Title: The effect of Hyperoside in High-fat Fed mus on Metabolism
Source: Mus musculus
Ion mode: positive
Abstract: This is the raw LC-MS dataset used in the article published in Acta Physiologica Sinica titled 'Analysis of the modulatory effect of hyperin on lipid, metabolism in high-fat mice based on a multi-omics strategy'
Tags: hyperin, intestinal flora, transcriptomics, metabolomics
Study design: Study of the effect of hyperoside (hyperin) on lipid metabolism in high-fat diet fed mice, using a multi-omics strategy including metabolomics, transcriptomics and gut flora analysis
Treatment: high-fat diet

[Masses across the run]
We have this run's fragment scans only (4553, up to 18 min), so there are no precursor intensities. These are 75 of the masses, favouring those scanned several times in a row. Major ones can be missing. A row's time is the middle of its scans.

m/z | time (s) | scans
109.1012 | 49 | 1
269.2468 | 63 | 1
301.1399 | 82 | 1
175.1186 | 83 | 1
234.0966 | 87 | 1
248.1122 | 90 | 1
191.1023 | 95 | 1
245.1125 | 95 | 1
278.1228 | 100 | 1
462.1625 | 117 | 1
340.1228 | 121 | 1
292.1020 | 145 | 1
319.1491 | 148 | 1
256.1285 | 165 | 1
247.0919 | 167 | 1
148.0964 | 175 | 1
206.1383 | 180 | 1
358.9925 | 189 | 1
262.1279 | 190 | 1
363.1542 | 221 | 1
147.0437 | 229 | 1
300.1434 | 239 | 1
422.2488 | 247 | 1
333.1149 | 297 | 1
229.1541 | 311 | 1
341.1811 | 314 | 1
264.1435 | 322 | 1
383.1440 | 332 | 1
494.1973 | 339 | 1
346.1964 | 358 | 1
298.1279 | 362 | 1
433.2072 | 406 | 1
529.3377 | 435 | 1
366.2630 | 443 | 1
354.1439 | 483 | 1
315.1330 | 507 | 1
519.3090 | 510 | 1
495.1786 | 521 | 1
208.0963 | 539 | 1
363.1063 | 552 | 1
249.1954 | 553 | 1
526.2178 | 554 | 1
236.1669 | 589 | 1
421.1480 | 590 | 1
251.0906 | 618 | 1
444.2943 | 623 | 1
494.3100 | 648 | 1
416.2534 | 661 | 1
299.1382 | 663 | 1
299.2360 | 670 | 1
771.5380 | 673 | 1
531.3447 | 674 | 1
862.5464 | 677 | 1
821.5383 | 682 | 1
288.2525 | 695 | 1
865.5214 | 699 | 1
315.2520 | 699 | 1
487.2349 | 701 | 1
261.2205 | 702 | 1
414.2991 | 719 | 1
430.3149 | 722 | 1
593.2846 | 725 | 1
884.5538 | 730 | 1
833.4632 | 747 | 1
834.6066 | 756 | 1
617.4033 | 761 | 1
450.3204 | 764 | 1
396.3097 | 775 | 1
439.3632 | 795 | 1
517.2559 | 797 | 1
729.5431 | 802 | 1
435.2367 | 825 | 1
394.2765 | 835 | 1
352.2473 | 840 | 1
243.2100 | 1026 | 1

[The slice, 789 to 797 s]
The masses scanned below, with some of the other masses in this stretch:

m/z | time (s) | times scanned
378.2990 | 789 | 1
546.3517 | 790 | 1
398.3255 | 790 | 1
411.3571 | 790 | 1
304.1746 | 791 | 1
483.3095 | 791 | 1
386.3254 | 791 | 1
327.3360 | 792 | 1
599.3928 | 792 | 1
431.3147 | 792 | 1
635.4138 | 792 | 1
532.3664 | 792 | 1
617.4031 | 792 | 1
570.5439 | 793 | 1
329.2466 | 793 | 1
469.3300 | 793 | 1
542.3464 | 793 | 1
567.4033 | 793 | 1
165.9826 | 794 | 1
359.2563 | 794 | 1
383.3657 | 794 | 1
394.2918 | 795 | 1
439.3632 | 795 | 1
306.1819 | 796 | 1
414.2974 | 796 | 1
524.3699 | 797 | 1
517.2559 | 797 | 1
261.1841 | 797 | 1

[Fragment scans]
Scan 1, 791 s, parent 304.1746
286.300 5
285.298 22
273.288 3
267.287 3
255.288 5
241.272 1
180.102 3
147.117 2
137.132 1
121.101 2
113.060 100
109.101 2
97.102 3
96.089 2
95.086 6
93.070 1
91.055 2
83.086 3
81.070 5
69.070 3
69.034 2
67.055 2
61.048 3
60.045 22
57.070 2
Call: Tentative composition C14H26NO6+.
Assigned peaks: m/z 60.045 C2H6NO+ | m/z 81.070 C6H9+ | m/z 95.086 C7H11+ | m/z 113.060 C6H9O2+

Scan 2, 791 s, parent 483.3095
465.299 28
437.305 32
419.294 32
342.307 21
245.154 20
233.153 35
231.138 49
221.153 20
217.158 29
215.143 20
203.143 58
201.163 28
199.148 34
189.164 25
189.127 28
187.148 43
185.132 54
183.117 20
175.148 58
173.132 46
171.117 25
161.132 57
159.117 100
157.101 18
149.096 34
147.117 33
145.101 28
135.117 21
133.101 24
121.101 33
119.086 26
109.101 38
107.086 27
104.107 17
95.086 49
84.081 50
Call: Neutral losses: H2O to 465.299, CH2O2 to 437.305, CH2O2 + H2O to 419.294. Fragments with one fitting formula: 173.132 C13H17+, 171.117 C13H15+, 161.132 C12H17+, 159.117 C12H15+, 157.101 C12H13+, 149.096 C10H13O+, 147.117 C11H15+, 145.101 C11H13+, 135.117 C10H15+, 133.101 C10H13+, 121.101 C9H13+, 119.086 C9H11+, 109.101 C8H13+, 107.086 C8H11+, 104.107 C5H14NO+, 95.086 C7H11+, 84.081 C5H10N+. Formula: undetermined. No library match.

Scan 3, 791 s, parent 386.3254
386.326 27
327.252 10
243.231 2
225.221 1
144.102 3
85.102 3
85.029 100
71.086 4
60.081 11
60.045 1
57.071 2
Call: [M+H]+ of CAR 15:0, C22H43NO4 (rule-based lipid annotation).
Assigned peaks: m/z 60.081 C3H10N+ | m/z 85.029 C4H5O2+ | m/z 327.252 C19H35O4+ (loss of C3H9N) | m/z 386.326 precursor

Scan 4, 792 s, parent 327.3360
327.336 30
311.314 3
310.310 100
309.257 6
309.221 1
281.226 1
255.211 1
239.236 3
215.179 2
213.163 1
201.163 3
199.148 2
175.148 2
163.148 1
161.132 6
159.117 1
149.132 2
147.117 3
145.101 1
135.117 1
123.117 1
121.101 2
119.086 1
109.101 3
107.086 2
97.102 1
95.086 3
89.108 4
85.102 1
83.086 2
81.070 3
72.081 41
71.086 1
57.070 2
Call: Likely palmitoylputrescine, CCCCCCCCCCCCCCCC(=O)NCCCCN or a close isomer (C20H42N2O, [M+H]+).
Assigned peaks: m/z 72.081 C4H10N+ | m/z 161.132 C12H17+ | m/z 310.310 C20H40NO+ (loss of NH3) | m/z 327.336 precursor

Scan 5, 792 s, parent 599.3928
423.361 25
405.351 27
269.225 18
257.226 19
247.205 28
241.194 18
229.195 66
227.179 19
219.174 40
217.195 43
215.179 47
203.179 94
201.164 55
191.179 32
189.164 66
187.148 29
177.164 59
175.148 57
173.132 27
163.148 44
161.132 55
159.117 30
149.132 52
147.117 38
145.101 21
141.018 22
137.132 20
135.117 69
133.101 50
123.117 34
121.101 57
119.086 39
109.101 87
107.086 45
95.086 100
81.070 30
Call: C36H54O7, [M+H]+, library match (level 2). SMILES CC(=O)OCC1(C)C(OC(C)=O)CCC2(C)CC3CCC4C(=CC(=O)C5C(C)(C)C(OC(C)=O)CCC45C)CC3(C)CC21 Could also be CC(=O)OCC1(C)C(OC(C)=O)CCC2(C)CC3CCC4=C(CC(=O)C5C4(C)CCC(OC(C)=O)C5(C)C)CC3(C)CC21.
Assigned peaks: m/z 81.070 C6H9+ | m/z 95.086 C7H11+ | m/z 107.086 C8H11+ | m/z 109.101 C8H13+ | m/z 119.086 C9H11+ | m/z 121.101 C9H13+ | m/z 123.117 C9H15+ | m/z 133.101 C10H13+ | m/z 135.117 C10H15+ | m/z 137.132 C10H17+ | m/z 141.018 C6H5O4+ | m/z 145.101 C11H13+ | m/z 147.117 C11H15+ | m/z 149.132 C11H17+ | m/z 159.117 C12H15+ | m/z 161.132 C12H17+ | m/z 163.148 C12H19+ | m/z 173.132 C13H17+ | m/z 175.148 C13H19+ | m/z 177.164 C13H21+ | m/z 187.148 C14H19+ | m/z 189.164 C14H21+ | m/z 191.179 C14H23+ | m/z 201.164 C15H21+ | m/z 203.179 C15H23+ | m/z 215.179 C16H23+ | m/z 217.195 C16H25+ | m/z 219.174 C15H23O+ | m/z 227.179 C17H23+ | m/z 229.195 C17H25+ | m/z 241.194 C18H25+ | m/z 247.205 C17H27O+ | m/z 257.226 C19H29+ | m/z 405.351 C30H45+ | m/z 423.361 C30H47O+

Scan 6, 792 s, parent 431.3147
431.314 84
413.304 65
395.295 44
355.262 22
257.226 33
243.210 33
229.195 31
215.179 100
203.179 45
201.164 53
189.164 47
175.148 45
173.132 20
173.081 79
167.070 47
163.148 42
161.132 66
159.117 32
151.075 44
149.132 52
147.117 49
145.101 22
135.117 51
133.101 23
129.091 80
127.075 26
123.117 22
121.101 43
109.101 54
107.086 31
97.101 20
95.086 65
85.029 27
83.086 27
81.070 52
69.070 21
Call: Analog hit: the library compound | CC(CCC(O)C(C)C(=O)O)C1CCC2C3C(O)CC4CC(O)CCC4(C)C3CCC12C | [M+H-2H2O]+ | delta +15.9949 | +O. (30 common, 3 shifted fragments) Ion formula C27H43O4+. The link is tentative.
Assigned peaks: m/z 95.086 C7H11+ | m/z 107.086 C8H11+ | m/z 109.101 C8H13+ | m/z 121.101 C9H13+ | m/z 123.117 C9H15+ | m/z 127.075 C7H11O2+ | m/z 133.101 C10H13+ | m/z 135.117 C10H15+ | m/z 145.101 C11H13+ | m/z 147.117 C11H15+ | m/z 149.132 C11H17+ | m/z 159.117 C12H15+ | m/z 161.132 C12H17+ | m/z 163.148 C12H19+ | m/z 173.081 C8H13O4+ | m/z 173.132 C13H17+ | m/z 175.148 C13H19+ | m/z 189.164 C14H21+ | m/z 201.164 C15H21+ | m/z 203.179 C15H23+ | m/z 215.179 C16H23+ | m/z 229.195 C17H25+ | m/z 243.210 C18H27+ | m/z 257.226 C19H29+ | m/z 413.304 C27H41O3+ (loss of H2O) | m/z 431.314 precursor

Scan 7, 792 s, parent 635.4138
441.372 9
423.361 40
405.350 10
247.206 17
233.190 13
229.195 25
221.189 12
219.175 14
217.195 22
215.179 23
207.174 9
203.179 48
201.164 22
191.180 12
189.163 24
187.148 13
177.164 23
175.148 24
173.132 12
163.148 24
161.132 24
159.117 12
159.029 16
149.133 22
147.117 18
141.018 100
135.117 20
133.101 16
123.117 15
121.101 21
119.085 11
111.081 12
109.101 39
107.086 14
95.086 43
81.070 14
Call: C36H59O9+; most likely C36H58O9 as [M+H]+. No structure assigned.
Assigned peaks: m/z 81.070 C6H9+ | m/z 95.086 C7H11+ | m/z 107.086 C8H11+ | m/z 109.101 C8H13+ | m/z 111.081 C7H11O+ | m/z 119.085 C9H11+ | m/z 121.101 C9H13+ | m/z 123.117 C9H15+ | m/z 133.101 C10H13+ | m/z 135.117 C10H15+ | m/z 141.018 C6H5O4+ | m/z 147.117 C11H15+ | m/z 149.133 C11H17+ | m/z 159.029 C6H7O5+ | m/z 159.117 C12H15+ | m/z 161.132 C12H17+ | m/z 163.148 C12H19+ | m/z 173.132 C13H17+ | m/z 175.148 C13H19+ | m/z 177.164 C13H21+ | m/z 187.148 C14H19+ | m/z 189.163 C14H21+ | m/z 191.180 C14H23+ | m/z 201.164 C15H21+ | m/z 203.179 C15H23+ | m/z 207.174 C14H23O+ | m/z 215.179 C16H23+ | m/z 217.195 C16H25+ | m/z 219.175 C15H23O+ | m/z 221.189 C15H25O+ | m/z 229.195 C17H25+ | m/z 233.190 C16H25O+ | m/z 247.206 C17H27O+ | m/z 405.350 C30H45+ | m/z 423.361 C30H47O+ | m/z 441.372 C30H49O2+

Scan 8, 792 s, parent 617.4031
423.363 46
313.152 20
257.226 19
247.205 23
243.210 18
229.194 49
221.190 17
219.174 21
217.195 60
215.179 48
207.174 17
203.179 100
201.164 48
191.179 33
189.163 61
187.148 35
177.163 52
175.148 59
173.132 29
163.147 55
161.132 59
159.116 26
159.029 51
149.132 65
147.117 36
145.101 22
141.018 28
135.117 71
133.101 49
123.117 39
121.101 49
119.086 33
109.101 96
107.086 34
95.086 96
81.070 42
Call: Comes out with scan 7, and the two masses fit one molecule, C36H58O9, as [M+H]+ there and [M+H-H2O]+ here. The ion is then C36H57O8+.
Assigned peaks: m/z 81.070 C6H9+ | m/z 95.086 C7H11+ | m/z 107.086 C8H11+ | m/z 109.101 C8H13+ | m/z 119.086 C9H11+ | m/z 121.101 C9H13+ | m/z 123.117 C9H15+ | m/z 133.101 C10H13+ | m/z 135.117 C10H15+ | m/z 141.018 C6H5O4+ | m/z 145.101 C11H13+ | m/z 147.117 C11H15+ | m/z 149.132 C11H17+ | m/z 159.029 C6H7O5+ | m/z 159.116 C12H15+ | m/z 161.132 C12H17+ | m/z 163.147 C12H19+ | m/z 173.132 C13H17+ | m/z 175.148 C13H19+ | m/z 177.163 C13H21+ | m/z 187.148 C14H19+ | m/z 189.163 C14H21+ | m/z 191.179 C14H23+ | m/z 201.164 C15H21+ | m/z 203.179 C15H23+ | m/z 207.174 C14H23O+ | m/z 215.179 C16H23+ | m/z 217.195 C16H25+ | m/z 219.174 C15H23O+ | m/z 221.190 C15H25O+ | m/z 229.194 C17H25+ | m/z 243.210 C18H27+ | m/z 247.205 C17H27O+ | m/z 257.226 C19H29+ | m/z 423.363 C30H47O+
Possible structures for C36H58O9 [M+H-H2O]+ (probability): 11% soyasapogenol B 3-O-beta-glucuronide, CC1(C)CC(O)C2(C)CCC3(C)C(=CCC4C5(C)CCC(OC6OC(C(=O)O)C(O)C(O)C6O)C(C)(CO)C5CCC43C)C2C1 | 89% not listed

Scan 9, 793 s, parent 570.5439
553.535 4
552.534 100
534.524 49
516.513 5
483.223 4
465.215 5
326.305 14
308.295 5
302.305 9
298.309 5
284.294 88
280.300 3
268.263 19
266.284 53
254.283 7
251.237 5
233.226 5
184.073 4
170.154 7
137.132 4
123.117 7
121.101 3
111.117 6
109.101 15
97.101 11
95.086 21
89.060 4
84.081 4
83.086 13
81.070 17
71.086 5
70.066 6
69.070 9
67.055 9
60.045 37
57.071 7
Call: C35H72NO4+; most likely C35H71NO4 as [M+H]+. No structure assigned.
Assigned peaks: m/z 57.071 C4H9+ | m/z 60.045 C2H6NO+ | m/z 67.055 C5H7+ | m/z 69.070 C5H9+ | m/z 70.066 C4H8N+ | m/z 71.086 C5H11+ | m/z 81.070 C6H9+ | m/z 83.086 C6H11+ | m/z 95.086 C7H11+ | m/z 97.101 C7H13+ | m/z 109.101 C8H13+ | m/z 111.117 C8H15+ | m/z 123.117 C9H15+ | m/z 170.154 C10H20NO+ | m/z 233.226 C17H29+ | m/z 251.237 C17H31O+ | m/z 254.283 C17H36N+ | m/z 266.284 C18H36N+ | m/z 268.263 C17H34NO+ | m/z 284.294 C18H38NO+ | m/z 302.305 C18H40NO2+ | m/z 308.295 C20H38NO+ | m/z 326.305 C20H40NO2+ | m/z 516.513 C35H66NO+ (loss of 3 H2O) | m/z 534.524 C35H68NO2+ (loss of 2 H2O) | m/z 552.534 C35H70NO3+ (loss of H2O)

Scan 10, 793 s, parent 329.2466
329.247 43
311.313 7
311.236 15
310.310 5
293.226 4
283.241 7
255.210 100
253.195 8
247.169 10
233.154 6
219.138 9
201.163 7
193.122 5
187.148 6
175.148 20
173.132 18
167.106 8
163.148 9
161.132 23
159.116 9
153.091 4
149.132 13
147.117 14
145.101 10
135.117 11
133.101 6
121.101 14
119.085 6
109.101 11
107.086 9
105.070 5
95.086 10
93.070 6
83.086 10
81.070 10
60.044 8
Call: The ion is C22H33O2+.
Assigned peaks: m/z 81.070 C6H9+ | m/z 83.086 C6H11+ | m/z 93.070 C7H9+ | m/z 95.086 C7H11+ | m/z 105.070 C8H9+ | m/z 107.086 C8H11+ | m/z 109.101 C8H13+ | m/z 119.085 C9H11+ | m/z 121.101 C9H13+ | m/z 133.101 C10H13+ | m/z 135.117 C10H15+ | m/z 145.101 C11H13+ | m/z 147.117 C11H15+ | m/z 149.132 C11H17+ | m/z 153.091 C9H13O2+ | m/z 159.116 C12H15+ | m/z 161.132 C12H17+ | m/z 163.148 C12H19+ | m/z 167.106 C10H15O2+ | m/z 173.132 C13H17+ | m/z 175.148 C13H19+ | m/z 187.148 C14H19+ | m/z 193.122 C12H17O2+ | m/z 201.163 C15H21+ | m/z 219.138 C14H19O2+ | m/z 233.154 C15H21O2+ (loss of C7H12) | m/z 247.169 C16H23O2+ (loss of C6H10) | m/z 253.195 C19H25+ (loss of C3H8O2) | m/z 255.210 C19H27+ (loss of C3H6O2) | m/z 293.226 C22H29+ (loss of 2 H2O) | m/z 311.236 C22H31O+ (loss of H2O) | m/z 329.247 precursor

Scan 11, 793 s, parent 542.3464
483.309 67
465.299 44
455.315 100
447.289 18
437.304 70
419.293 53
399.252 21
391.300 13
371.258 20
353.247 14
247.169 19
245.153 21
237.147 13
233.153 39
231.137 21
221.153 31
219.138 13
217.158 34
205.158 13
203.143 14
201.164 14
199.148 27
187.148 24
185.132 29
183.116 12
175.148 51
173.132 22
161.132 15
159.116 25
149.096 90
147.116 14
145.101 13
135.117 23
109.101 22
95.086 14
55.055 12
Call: The ion is best explained as C32H48NO6+.
Assigned peaks: m/z 55.055 C4H7+ | m/z 95.086 C7H11+ | m/z 109.101 C8H13+ | m/z 135.117 C10H15+ | m/z 145.101 C11H13+ | m/z 147.116 C11H15+ | m/z 149.096 C10H13O+ | m/z 159.116 C12H15+ | m/z 161.132 C12H17+ | m/z 173.132 C13H17+ | m/z 175.148 C13H19+ | m/z 183.116 C14H15+ | m/z 185.132 C14H17+ | m/z 187.148 C14H19+ | m/z 199.148 C15H19+ | m/z 201.164 C15H21+ | m/z 203.143 C14H19O+ | m/z 205.158 C14H21O+ | m/z 217.158 C15H21O+ | m/z 219.138 C14H19O2+ | m/z 221.153 C14H21O2+ | m/z 231.137 C15H19O2+ | m/z 233.153 C15H21O2+ | m/z 245.153 C16H21O2+ | m/z 247.169 C16H23O2+ | m/z 353.247 C24H33O2+ | m/z 371.258 C24H35O3+ | m/z 391.300 C28H39O+ | m/z 399.252 C25H35O4+ | m/z 419.293 C29H39O2+ | m/z 437.304 C29H41O3+ | m/z 447.289 C30H39O3+ | m/z 455.315 C29H43O4+ (loss of C3H5NO2) | m/z 465.299 C30H41O4+ (loss of C2H7NO2) | m/z 483.309 C30H43O5+ (loss of C2H5NO)

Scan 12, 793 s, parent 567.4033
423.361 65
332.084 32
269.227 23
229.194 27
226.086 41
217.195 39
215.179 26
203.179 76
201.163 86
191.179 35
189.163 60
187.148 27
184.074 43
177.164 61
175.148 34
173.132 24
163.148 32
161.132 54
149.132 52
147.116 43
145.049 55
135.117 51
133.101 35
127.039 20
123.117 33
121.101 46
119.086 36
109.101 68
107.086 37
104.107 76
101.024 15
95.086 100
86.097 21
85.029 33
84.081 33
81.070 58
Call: Fragments with one fitting formula: 173.132 C13H17+, 163.148 C12H19+, 161.132 C12H17+, 149.132 C11H17+, 147.116 C11H15+, 145.049 C6H9O4+, 135.117 C10H15+, 133.101 C10H13+, 127.039 C6H7O3+, 123.117 C9H15+, 121.101 C9H13+, 119.086 C9H11+, 109.101 C8H13+, 107.086 C8H11+, 104.107 C5H14NO+, 101.024 C4H5O3+, 95.086 C7H11+, 84.081 C5H10N+. Formula: undetermined. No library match.

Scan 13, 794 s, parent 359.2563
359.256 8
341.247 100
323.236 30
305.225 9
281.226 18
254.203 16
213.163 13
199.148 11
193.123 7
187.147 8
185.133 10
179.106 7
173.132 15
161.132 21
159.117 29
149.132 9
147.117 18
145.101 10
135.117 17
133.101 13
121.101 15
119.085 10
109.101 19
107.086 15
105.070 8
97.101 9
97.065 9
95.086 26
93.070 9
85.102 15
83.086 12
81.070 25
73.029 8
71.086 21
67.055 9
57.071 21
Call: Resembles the [M+H-H2O]+ spectrum of Deoxycholic acid (CC(CCC(=O)O)C1CCC2C3CCC4CC(O)CCC4(C)C3CC(O)C12C, m/z 375.2894); the precursor differs by -CH4. (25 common, 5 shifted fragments) Ion formula C23H35O3+. The formula is firmer than the structure.
Assigned peaks: m/z 67.055 C5H7+ | m/z 81.070 C6H9+ | m/z 83.086 C6H11+ | m/z 93.070 C7H9+ | m/z 95.086 C7H11+ | m/z 105.070 C8H9+ | m/z 107.086 C8H11+ | m/z 109.101 C8H13+ | m/z 119.085 C9H11+ | m/z 121.101 C9H13+ | m/z 133.101 C10H13+ | m/z 135.117 C10H15+ | m/z 145.101 C11H13+ | m/z 147.117 C11H15+ | m/z 149.132 C11H17+ | m/z 159.117 C12H15+ | m/z 161.132 C12H17+ | m/z 173.132 C13H17+ | m/z 185.133 C14H17+ | m/z 187.147 C14H19+ | m/z 193.123 C12H17O2+ | m/z 199.148 C15H19+ | m/z 305.225 C23H29+ (loss of 3 H2O) | m/z 323.236 C23H31O+ (loss of 2 H2O) | m/z 341.247 C23H33O2+ (loss of H2O) | m/z 359.256 precursor

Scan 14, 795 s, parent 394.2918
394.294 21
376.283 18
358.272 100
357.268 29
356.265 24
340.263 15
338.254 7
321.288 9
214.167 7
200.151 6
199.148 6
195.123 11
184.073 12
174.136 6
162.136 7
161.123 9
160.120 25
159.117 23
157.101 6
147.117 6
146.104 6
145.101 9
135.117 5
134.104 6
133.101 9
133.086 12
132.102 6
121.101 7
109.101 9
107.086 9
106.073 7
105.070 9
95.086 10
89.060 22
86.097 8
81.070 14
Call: Neutral losses: H2O to 376.283, 2 H2O to 358.272. Fragments with one fitting formula: 159.117 C12H15+, 157.101 C12H13+, 147.117 C11H15+, 145.101 C11H13+, 135.117 C10H15+, 133.101 C10H13+, 133.086 C6H13O3+, 132.102 C6H14NO2+, 121.101 C9H13+, 109.101 C8H13+, 107.086 C8H11+, 105.070 C8H9+, 95.086 C7H11+, 89.060 C4H9O2+, 86.097 C5H12N+, 81.070 C6H9+. Formula: undetermined. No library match.

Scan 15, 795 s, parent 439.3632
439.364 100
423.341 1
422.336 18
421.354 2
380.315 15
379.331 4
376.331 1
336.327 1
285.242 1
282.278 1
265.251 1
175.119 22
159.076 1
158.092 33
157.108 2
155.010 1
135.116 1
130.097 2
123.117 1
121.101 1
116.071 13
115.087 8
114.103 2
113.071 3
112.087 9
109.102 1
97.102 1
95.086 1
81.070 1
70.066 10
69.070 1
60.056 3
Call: A weak lead: FA 18:1 amide of arginine, C24H46N4O3, [M+H]+.
Assigned peaks: m/z 70.066 C4H8N+ | m/z 112.087 C5H10N3+ | m/z 113.071 C5H9N2O+ | m/z 114.103 C5H12N3+ | m/z 115.087 C5H11N2O+ | m/z 116.071 C5H10NO2+ | m/z 130.097 C5H12N3O+ | m/z 157.108 C6H13N4O+ | m/z 158.092 C6H12N3O2+ | m/z 175.119 C6H15N4O2+ | m/z 379.331 C23H43N2O2+ (loss of CH4N2O) | m/z 380.315 C23H42NO3+ (loss of CH5N3) | m/z 421.354 C24H45N4O2+ (loss of H2O) | m/z 422.336 C24H44N3O3+ (loss of NH3) | m/z 439.364 precursor

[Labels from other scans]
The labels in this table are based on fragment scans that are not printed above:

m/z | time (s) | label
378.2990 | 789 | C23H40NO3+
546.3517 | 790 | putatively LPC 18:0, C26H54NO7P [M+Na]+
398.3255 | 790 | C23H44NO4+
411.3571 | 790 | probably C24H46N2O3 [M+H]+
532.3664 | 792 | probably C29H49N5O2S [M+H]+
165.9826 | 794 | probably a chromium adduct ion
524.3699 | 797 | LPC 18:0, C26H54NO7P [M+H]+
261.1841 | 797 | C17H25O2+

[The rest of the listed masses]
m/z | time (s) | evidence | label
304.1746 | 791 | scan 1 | tentatively C14H26NO6+
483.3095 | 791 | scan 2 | unlabelled
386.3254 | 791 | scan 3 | CAR 15:0, C22H43NO4 [M+H]+
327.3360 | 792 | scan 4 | likely palmitoylputrescine or an isomer, C20H42N2O [M+H]+
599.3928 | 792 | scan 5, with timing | putatively CC(=O)OCC1(C)C(OC(C)=O)CCC2(C)CC3CCC4C(=CC(=O)C5C(C)(C)C(OC(C)=O)CCC45C)CC3(C)CC21 or an isomer, C36H54O7 [M+H]+, though it may just be [M+H-2H2O]+ of the molecule that gives 635.4138 (C36H58O9)
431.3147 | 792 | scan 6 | C27H43O4+
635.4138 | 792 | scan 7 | probably C36H58O9 [M+H]+
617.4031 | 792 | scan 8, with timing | probably [M+H-H2O]+ of the molecule that gives 635.4138 (C36H58O9)
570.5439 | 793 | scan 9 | probably C35H71NO4 [M+H]+
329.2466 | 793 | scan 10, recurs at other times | C22H33O2+ (perhaps background, or a peak's tail)
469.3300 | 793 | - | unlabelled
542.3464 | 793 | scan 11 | C32H48NO6+
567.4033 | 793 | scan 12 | unlabelled
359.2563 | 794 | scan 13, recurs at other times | C23H35O3+ (perhaps background, or a peak's tail)
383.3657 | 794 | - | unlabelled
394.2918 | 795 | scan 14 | unlabelled
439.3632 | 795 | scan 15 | tentatively FA 18:1 amide of arginine, C24H46N4O3 [M+H]+
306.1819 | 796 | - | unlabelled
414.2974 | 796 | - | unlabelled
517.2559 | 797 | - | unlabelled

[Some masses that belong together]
- At 792 s, 2 masses probably come from one molecule, C36H58O9: 635.4138 [M+H]+ and 617.4031 [M+H-H2O]+.